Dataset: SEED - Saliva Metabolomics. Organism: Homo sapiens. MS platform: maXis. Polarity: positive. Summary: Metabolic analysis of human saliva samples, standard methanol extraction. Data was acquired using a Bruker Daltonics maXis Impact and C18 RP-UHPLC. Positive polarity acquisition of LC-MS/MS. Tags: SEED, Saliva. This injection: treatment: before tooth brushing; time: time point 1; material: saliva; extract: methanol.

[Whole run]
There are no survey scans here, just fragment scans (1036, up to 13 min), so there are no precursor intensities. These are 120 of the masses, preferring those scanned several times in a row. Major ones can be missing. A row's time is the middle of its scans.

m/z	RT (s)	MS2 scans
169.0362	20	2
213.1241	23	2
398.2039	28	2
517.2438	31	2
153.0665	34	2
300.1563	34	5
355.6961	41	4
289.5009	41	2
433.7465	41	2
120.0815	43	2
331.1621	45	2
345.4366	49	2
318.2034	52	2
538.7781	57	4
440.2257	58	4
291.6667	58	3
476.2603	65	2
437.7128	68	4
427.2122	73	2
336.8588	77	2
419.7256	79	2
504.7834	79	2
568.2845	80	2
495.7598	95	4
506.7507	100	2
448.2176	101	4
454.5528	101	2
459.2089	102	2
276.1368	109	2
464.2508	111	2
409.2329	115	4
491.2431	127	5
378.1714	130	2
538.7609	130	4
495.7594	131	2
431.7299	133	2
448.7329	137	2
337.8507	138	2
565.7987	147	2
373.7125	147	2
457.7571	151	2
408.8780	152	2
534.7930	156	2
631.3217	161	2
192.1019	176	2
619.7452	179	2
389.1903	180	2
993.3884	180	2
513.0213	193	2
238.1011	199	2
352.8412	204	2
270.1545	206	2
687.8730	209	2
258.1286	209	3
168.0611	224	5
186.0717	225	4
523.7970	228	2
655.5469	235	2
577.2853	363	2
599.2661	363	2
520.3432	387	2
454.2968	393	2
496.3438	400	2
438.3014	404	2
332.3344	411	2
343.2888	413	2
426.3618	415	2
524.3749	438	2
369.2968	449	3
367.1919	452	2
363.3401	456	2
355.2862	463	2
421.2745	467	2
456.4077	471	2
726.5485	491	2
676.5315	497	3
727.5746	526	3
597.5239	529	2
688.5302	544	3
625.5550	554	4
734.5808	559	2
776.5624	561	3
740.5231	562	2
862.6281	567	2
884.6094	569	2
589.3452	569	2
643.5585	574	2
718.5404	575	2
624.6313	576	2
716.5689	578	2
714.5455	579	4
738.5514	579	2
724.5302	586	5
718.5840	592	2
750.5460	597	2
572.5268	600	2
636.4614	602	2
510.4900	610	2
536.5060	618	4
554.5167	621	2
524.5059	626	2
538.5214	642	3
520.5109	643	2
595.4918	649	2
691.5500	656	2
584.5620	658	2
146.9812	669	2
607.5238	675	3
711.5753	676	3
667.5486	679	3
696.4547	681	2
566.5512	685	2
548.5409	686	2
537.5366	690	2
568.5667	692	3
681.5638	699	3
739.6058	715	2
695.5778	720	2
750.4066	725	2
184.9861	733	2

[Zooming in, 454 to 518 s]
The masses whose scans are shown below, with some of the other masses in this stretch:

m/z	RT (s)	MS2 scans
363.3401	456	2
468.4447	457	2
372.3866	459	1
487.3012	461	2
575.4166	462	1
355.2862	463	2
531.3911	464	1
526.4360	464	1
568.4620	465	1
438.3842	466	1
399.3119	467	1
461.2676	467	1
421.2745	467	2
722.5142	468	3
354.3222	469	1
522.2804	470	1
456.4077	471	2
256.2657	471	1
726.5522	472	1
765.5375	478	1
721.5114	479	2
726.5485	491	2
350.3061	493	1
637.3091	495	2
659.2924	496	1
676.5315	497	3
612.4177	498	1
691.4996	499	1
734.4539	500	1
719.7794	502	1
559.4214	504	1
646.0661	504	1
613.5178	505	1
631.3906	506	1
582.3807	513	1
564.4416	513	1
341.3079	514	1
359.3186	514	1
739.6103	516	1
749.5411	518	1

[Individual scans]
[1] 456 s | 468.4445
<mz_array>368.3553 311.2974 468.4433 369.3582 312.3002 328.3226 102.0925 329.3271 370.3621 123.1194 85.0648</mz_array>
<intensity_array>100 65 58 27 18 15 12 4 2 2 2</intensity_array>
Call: Tentatively CCCCCCCCCCCCCCCCCC(=O)OCCN1C(C)(C)CC(O)CC1(C)C or a related isomer (C29H57NO3, [M+H]+). Likely class: Fatty Acyls.
Fragment ions:
  102.0925 C5H12NO+
  311.2974 C20H39O2+
  328.3226 C20H42NO2+
  368.3553 C23H46NO2+
  468.4433 precursor

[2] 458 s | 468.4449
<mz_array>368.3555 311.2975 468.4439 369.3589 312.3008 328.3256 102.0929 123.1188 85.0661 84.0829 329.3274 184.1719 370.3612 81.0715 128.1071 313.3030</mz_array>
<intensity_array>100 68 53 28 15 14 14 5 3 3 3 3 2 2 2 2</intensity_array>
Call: Tentatively CCCCCCCCCCCCCCCCCC(=O)OCCN1C(C)(C)CC(O)CC1(C)C or a related isomer (C29H57NO3, [M+H]+).
Fragment ions:
  102.0929 C5H12NO+
  123.1188 C9H15+
  311.2975 C20H39O2+
  328.3256 C20H42NO2+
  368.3555 C23H46NO2+
  468.4439 precursor

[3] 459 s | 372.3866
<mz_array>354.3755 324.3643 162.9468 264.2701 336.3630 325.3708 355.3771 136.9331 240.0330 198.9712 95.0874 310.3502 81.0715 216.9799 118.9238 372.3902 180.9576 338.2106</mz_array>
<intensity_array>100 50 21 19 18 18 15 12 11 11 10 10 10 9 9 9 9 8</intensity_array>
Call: Mass differences fit H2O to 354.3755. Formula candidates: C23H50NO2+ 0.89. The first would be C23H49NO2 as [M+H]+. If C23H50NO2+: assigned product ions: 354.3755 C23H48NO+, 336.3630 C23H46N+, 324.3643 C22H46N+, 310.3502 C21H44N+, 95.0874 C7H11+, 81.0715 C6H9+.

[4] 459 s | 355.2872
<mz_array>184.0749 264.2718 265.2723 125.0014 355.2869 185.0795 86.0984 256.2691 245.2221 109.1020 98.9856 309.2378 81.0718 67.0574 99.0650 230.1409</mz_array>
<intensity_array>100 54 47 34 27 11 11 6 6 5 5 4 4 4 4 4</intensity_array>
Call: Small ions: 109.1020 C8H13+, 86.0984 C5H12N+.

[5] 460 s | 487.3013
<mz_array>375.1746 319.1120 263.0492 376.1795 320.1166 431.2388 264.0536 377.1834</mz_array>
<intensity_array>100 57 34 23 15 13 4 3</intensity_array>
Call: [M+H]+ of C29H43O4P; best candidate, uncertain: CC(C)(C)c1cc2c(c(C(C)(C)C)c1)OP(=O)(O)Oc1c(cc(C(C)(C)C)cc1C(C)(C)C)C2. Likely class: Organic phosphoric acids and derivatives.
Structure candidates for C29H43O4P [M+H]+, most likely first:
  CC(C)(C)c1cc2c(c(C(C)(C)C)c1)OP(=O)(O)Oc1c(cc(C(C)(C)C)cc1C(C)(C)C)C2: 0.53
  CC(C)(C)c1ccc2c(C(C)(C)C)c1Cc1c(C(C)(C)C)ccc(c1C(C)(C)C)OP(=O)(O)O2: 0.04
  COP1(=O)Oc2c(cc(C(C)(C)C)cc2C(C)(C)C)-c2cc(C(C)(C)C)cc(C(C)(C)C)c2O1: 0.04
  CC(C)(C)c1cc2c(c(C(C)(C)C)c1)Cc1c(cc(C(C)(C)C)cc1C(C)(C)C)OP(=O)(O)O2: 0.04
  not listed: 0.35
Fragment ions:
  319.1120 C17H20O4P+
  375.1746 C21H28O4P+
  431.2388 C25H36O4P+ loss of C4H8

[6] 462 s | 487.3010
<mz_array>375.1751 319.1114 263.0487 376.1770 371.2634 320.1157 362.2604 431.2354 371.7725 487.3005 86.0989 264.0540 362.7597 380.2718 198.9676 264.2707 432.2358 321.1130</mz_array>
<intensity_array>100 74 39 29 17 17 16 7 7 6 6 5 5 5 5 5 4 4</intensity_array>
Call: [M+H]+ of C29H43O4P; best candidate, uncertain: CC(C)(C)c1cc2c(c(C(C)(C)C)c1)OP(=O)(O)Oc1c(cc(C(C)(C)C)cc1C(C)(C)C)C2.
Structure candidates for C29H43O4P [M+H]+, most likely first:
  CC(C)(C)c1cc2c(c(C(C)(C)C)c1)OP(=O)(O)Oc1c(cc(C(C)(C)C)cc1C(C)(C)C)C2: 0.55
  not listed: 0.45
Fragment ions:
  263.0487 C13H12O4P+
  319.1114 C17H20O4P+
  375.1751 C21H28O4P+
  431.2354 C25H36O4P+ loss of C4H8
  487.3005 precursor

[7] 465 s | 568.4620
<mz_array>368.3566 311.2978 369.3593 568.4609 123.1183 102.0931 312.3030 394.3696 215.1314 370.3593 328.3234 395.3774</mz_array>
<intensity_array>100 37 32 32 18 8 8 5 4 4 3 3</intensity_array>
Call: Likely formula C33H61NO6 ([M+H]+, ion C33H62NO6+).
Structure candidates for C33H61NO6 [M+H]+, most likely first:
  CCCCCCCCCCCCCCCCCC(=O)OCCN1C(C)(C)CC(OC(=O)CCC(=O)O)CC1(C)C (in silico): 0.22
  not listed: 0.78
Fragment ions:
  102.0931 C5H12NO+
  123.1183 C9H15+
  311.2978 C20H39O2+
  368.3566 C23H46NO2+
  394.3696 C25H48NO2+
  568.4609 precursor

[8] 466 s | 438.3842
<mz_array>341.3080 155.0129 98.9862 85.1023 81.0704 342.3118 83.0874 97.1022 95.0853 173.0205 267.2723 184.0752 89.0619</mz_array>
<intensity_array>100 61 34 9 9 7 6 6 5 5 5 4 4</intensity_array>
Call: Small ions: 97.1022 C7H13+, 85.1023 C6H13+, 83.0874 C6H11+, 81.0704 C6H9+.

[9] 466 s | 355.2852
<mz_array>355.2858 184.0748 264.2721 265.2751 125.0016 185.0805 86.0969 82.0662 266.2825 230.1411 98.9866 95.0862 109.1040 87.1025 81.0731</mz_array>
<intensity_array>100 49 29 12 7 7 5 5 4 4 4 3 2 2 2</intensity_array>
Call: Small ions: 95.0862 C7H11+, 86.0969 C5H12N+, 82.0662 C5H8N+.

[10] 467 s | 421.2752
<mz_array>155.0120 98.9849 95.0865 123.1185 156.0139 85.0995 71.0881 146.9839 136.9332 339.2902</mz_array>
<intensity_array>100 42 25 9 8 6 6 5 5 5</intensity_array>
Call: Likely formula C21H41O6P ([M+H]+, ion C21H42O6P+).
Fragment ions:
  95.0865 C7H11+
  98.9849 H4O4P+
  123.1185 C9H15+
  146.9839 C4H4O4P+
  155.0120 C3H8O5P+
  339.2902 C21H39O3+ loss of H3O3P

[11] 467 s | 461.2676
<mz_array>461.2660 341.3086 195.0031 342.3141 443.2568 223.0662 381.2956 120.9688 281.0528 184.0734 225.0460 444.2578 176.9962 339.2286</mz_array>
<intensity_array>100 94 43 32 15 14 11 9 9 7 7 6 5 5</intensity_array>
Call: Ion formula C21H43NaO7P+; adduct and structure open.

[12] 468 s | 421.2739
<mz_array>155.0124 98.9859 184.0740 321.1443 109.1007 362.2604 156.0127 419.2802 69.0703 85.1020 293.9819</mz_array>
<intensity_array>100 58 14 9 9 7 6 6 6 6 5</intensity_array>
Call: Likely formula C21H41O6P ([M+H]+, ion C21H42O6P+).
Fragment ions:
  69.0703 C5H9+
  85.1020 C6H13+
  98.9859 H4O4P+
  109.1007 C8H13+
  155.0124 C3H8O5P+

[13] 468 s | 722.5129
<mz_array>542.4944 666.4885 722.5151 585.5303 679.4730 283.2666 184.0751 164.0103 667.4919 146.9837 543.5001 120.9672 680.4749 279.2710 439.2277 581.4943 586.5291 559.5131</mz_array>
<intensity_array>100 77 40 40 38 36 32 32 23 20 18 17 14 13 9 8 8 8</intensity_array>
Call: Ion formula probably C39H74NNaO7P+. This scan alone may not settle the call.
Fragment ions:
  146.9837 C2H5NaO4P+
  164.0103 C2H8NNaO4P+
  279.2710 C19H35O+
  283.2666 C18H35O2+
  439.2277 C21H37NaO6P+
  581.4943 C37H66NaO3+
  679.4730 C37H69NaO7P+ loss of C2H5N
  722.5151 precursor

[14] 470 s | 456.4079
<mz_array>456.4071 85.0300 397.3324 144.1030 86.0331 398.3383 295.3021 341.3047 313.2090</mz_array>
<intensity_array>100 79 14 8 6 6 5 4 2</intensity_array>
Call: CAR 20:0, C27H53NO4, [M+H]+; acylcarnitine by its class-specific fragments. The spectrum gives chain length, not branching or attachment site.
Fragment ions:
  85.0300 C4H5O2+
  144.1030 C7H14NO2+
  295.3021 C20H39O+
  341.3047 C21H41O3+
  397.3324 C24H45O4+ loss of C3H9N
  456.4071 precursor

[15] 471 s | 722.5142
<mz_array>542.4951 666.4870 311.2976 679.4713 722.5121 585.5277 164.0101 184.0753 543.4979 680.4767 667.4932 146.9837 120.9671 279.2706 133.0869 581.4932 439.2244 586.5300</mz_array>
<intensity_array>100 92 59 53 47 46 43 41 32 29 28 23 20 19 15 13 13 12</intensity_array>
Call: Ion formula probably C39H74NNaO7P+. Likely class: Glycerophospholipids. This scan alone may not settle the call.
Fragment ions:
  146.9837 C2H5NaO4P+
  164.0101 C2H8NNaO4P+
  279.2706 C19H35O+
  311.2976 C20H39O2+
  439.2244 C21H37NaO6P+
  581.4932 C37H66NaO3+
  585.5277 C37H70NaO3+
  679.4713 C37H69NaO7P+ loss of C2H5N
  722.5121 precursor

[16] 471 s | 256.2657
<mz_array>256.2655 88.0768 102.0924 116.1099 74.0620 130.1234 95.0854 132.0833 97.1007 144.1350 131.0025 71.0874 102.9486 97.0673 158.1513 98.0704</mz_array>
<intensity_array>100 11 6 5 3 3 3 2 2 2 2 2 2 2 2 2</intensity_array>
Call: Likely formula C16H33NO ([M+H]+, ion C16H34NO+). This scan alone may not settle the call.
Structure candidates for C16H33NO [M+H]+, most likely first:
  Palmitamide, CCCCCCCCCCCCCCCC(N)=O: 0.22
  not listed: 0.78
Fragment ions:
  88.0768 C4H10NO+
  95.0854 C7H11+
  97.1007 C7H13+
  102.0924 C5H12NO+
  130.1234 C7H16NO+
  256.2655 precursor

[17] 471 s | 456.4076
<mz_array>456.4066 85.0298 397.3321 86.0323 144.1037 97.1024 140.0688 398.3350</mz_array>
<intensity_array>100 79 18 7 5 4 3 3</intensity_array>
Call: CAR 20:0, C27H53NO4, [M+H]+; acylcarnitine by its class-specific fragments.
Fragment ions:
  85.0298 C4H5O2+
  97.1024 C7H13+
  144.1037 C7H14NO2+
  397.3321 C24H45O4+ loss of C3H9N
  456.4066 precursor

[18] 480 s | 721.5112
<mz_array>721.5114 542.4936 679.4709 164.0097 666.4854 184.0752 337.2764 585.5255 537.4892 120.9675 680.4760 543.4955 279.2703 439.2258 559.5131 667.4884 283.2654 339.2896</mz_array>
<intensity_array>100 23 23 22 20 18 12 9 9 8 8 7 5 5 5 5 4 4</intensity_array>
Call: No confident match or formula.

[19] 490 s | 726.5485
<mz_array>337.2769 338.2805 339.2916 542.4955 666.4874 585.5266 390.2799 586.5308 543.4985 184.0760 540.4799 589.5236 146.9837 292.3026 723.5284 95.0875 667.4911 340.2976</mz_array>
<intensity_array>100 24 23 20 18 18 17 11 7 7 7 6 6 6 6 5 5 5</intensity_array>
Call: Ion formula C41H77NO7P+; adduct and structure open. Likely class: Glycerophospholipids.
Fragment ions:
  95.0875 C7H11+
  292.3026 C20H38N+
  337.2769 C21H37O3+
  339.2916 C21H39O3+
  540.4799 C36H62NO2+
  542.4955 C36H64NO2+
  585.5266 C39H69O3+
  589.5236 C38H69O4+
  666.4874 C38H69NO6P+ loss of C3H8O

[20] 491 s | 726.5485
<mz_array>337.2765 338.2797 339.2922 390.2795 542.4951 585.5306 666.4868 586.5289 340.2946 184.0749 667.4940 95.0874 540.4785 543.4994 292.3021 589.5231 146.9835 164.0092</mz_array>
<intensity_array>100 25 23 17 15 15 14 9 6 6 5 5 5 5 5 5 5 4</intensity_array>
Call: Ion formula C41H77NO7P+; adduct and structure open. Likely class: Glycerophospholipids.
Fragment ions:
  95.0874 C7H11+
  184.0749 C5H15NO4P+
  292.3021 C20H38N+
  337.2765 C21H37O3+
  339.2922 C21H39O3+
  542.4951 C36H64NO2+
  585.5306 C39H69O3+
  589.5231 C38H69O4+
  666.4868 C38H69NO6P+ loss of C3H8O

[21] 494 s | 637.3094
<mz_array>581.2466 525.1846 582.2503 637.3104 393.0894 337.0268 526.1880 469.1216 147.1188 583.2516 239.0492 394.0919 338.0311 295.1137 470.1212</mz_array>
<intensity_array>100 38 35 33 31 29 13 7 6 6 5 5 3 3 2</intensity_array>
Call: Ion formula probably C33H51O8P2+.
Structure candidates for C33H50O8P2 [M+H]+, most likely first:
  CC(C)(C)c1ccc(OP2(=O)OCC3(CO2)COP(=O)(Oc2ccc(C(C)(C)C)cc2C(C)(C)C)OC3)c(C(C)(C)C)c1: 0.47
  not listed: 0.53
Fragment ions:
  147.1188 C11H15+
  393.0894 C15H23O8P2+
  469.1216 C21H27O8P2+
  525.1846 C25H35O8P2+
  581.2466 C29H43O8P2+ loss of C4H8
  637.3104 precursor

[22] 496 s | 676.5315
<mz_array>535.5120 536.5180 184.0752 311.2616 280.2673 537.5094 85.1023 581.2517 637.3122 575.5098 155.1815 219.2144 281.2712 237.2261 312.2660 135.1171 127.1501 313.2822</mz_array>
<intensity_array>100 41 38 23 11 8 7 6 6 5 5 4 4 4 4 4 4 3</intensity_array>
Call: Ion formula C37H75NO7P+; adduct and structure open. Likely class: Glycerophospholipids.
Fragment ions:
  85.1023 C6H13+
  155.1815 C11H23+
  184.0752 C5H15NO4P+
  280.2673 C18H34NO+
  311.2616 C19H35O3+
  535.5120 C35H67O3+
  575.5098 C37H67O4+

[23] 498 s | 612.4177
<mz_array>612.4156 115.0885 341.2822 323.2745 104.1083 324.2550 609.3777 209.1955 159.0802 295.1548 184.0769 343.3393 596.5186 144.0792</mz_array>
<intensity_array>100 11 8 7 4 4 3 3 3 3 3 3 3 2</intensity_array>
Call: Small ions: 115.0885 C5H11N2O+, 104.1083 C5H14NO+.

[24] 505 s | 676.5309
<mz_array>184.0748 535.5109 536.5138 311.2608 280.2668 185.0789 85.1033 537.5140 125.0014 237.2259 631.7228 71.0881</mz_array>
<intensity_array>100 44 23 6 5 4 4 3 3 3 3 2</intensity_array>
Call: Ion formula C37H75NO7P+; adduct and structure open. Likely class: Glycerophospholipids.
Fragment ions:
  184.0748 C5H15NO4P+
  280.2668 C18H34NO+
  311.2608 C19H35O3+
  535.5109 C35H67O3+

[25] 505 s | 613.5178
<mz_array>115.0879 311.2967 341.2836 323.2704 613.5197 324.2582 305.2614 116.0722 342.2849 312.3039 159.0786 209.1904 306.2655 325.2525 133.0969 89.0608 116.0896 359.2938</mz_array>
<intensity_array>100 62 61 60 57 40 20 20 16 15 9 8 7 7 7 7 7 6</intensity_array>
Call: Likely formula C35H68N2O6 ([M+H]+, ion C35H69N2O6+). Likely class: Carboxylic acids and derivatives.
Structure candidates for C35H68N2O6 [M+H]+, most likely first:
  CCCCCCCCCCCCCC(O)CC(=O)OC(CCCCCCCCCCC)CC(=O)NC(CCCN)C(=O)O (in silico): 0.20
  not listed: 0.80
Fragment ions:
  115.0879 C5H11N2O+
  116.0722 C5H10NO2+
  133.0969 C5H13N2O2+
  159.0786 C6H11N2O3+
  209.1904 C14H25O+
  305.2614 C19H33N2O+
  311.2967 C20H39O2+
  323.2704 C19H35N2O2+
  341.2836 C19H37N2O3+
  359.2938 C19H39N2O4+
  613.5197 precursor

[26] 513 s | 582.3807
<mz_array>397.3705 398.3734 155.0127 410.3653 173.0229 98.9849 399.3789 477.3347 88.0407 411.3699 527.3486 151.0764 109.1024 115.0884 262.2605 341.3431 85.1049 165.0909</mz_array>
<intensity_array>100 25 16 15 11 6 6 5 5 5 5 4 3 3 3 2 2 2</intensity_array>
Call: A weak lead: LPS 22:0, C28H56NO9P, [M+H]+.
Fragment ions:
  88.0407 C3H6NO2+
  98.9849 H4O4P+
  151.0764 C9H11O2+
  173.0229 C3H10O6P+
  397.3705 C25H49O3+
  410.3653 C25H48NO3+
  477.3347 C25H50O6P+

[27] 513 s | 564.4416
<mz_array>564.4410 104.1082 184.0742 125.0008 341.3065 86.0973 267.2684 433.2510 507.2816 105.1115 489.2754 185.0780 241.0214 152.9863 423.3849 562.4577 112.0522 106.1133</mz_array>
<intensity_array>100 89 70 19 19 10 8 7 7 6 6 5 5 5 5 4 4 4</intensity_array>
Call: A weak lead: LPC O-22:1, C30H62NO6P, [M+H]+.
Fragment ions:
  86.0973 C5H12N+
  104.1082 C5H14NO+
  125.0008 C2H6O4P+
  184.0742 C5H15NO4P+
  267.2684 C18H35O+
  341.3065 C21H41O3+
  423.3849 C27H51O3+
  564.4410 precursor

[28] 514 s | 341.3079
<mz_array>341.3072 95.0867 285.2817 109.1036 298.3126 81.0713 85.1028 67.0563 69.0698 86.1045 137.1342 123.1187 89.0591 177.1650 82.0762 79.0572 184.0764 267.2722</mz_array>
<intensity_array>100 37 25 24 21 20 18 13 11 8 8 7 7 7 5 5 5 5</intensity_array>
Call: Ion formula probably C21H41O3+.
Fragment ions:
  69.0698 C5H9+
  81.0713 C6H9+
  85.1028 C6H13+
  95.0867 C7H11+
  123.1187 C9H15+
  137.1342 C10H17+
  177.1650 C13H21+
  267.2722 C18H35O+ loss of C3H6O2
  285.2817 C18H37O2+ loss of C3H4O
  341.3072 precursor

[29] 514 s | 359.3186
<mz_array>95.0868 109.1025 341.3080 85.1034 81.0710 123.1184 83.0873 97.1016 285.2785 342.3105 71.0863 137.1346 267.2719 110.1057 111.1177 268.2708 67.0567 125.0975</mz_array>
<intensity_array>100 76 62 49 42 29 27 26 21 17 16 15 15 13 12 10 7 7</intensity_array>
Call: [M+H]+ of C21H42O4. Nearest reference: MG 18:0; the fit is partial. Compound class: monoacylglycerol.
Fragment ions:
  71.0863 C5H11+
  81.0710 C6H9+
  83.0873 C6H11+
  95.0868 C7H11+
  97.1016 C7H13+
  109.1025 C8H13+
  111.1177 C8H15+
  123.1184 C9H15+
  137.1346 C10H17+
  267.2719 C18H35O+ loss of C3H8O3
  285.2785 C18H37O2+ loss of C3H6O2
  341.3080 C21H41O3+ loss of H2O

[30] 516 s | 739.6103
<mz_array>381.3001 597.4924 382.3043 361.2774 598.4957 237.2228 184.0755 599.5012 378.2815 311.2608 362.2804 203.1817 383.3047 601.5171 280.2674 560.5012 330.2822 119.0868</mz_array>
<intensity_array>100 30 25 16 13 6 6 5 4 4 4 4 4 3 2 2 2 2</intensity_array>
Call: Elutes with scan 29, and the two masses fit one molecule, C21H42O4, as [M+H]+ there and [2M+Na]+ here. That would make the ion C42H84NaO8+.
Fragment ions:
  237.2228 C16H29O+
  311.2608 C19H35O3+
  361.2774 C23H37O3+

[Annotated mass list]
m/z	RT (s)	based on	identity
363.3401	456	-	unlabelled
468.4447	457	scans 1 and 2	tentatively CCCCCCCCCCCCCCCCCC(=O)OCCN1C(C)(C)CC(O)CC1(C)C or an isomer, C29H57NO3 [M+H]+, usually a lab contaminant
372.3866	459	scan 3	unlabelled
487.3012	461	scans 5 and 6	tentatively CC(C)(C)c1cc2c(c(C(C)(C)C)c1)OP(=O)(O)Oc1c(cc(C(C)(C)C)cc1C(C)(C)C)C2, C29H43O4P [M+H]+, usually a lab contaminant
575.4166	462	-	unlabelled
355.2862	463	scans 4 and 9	unlabelled
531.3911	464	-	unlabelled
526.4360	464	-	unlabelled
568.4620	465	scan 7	probably C33H61NO6 [M+H]+
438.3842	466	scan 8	unlabelled
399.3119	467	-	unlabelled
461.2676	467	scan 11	probably C21H43NaO7P+
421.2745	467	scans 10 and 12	probably C21H41O6P [M+H]+
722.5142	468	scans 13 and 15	tentatively C39H74NNaO7P+
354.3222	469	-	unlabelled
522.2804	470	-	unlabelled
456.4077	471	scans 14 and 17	CAR 20:0, C27H53NO4 [M+H]+
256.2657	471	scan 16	probably C16H33NO [M+H]+
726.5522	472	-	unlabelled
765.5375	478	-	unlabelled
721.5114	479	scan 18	unlabelled
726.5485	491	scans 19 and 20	C41H77NO7P+
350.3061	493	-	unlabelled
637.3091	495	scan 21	tentatively C33H51O8P2+
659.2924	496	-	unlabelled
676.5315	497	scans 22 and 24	C37H75NO7P+
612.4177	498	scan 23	unlabelled
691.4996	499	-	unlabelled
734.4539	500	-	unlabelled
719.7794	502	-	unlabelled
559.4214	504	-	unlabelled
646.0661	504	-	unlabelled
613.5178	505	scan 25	probably C35H68N2O6 [M+H]+
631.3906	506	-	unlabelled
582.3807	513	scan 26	tentatively LPS 22:0, C28H56NO9P [M+H]+
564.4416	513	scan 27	tentatively LPC O-22:1, C30H62NO6P [M+H]+
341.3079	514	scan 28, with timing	probably [M+H-H2O]+ of the molecule that gives 359.3186 (tentatively MG 18:0 or an isomer)
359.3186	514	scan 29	tentatively MG 18:0 or an isomer, C21H42O4 [M+H]+
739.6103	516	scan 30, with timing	probably [2M+Na]+ of the molecule that gives 359.3186 (tentatively MG 18:0 or an isomer)
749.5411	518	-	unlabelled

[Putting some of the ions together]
- At 514 s, 3 masses probably come from one molecule, tentatively MG 18:0 or an isomer (C21H42O4): 359.3186 [M+H]+, 341.3079 [M+H-H2O]+ and 739.6103 [2M+Na]+.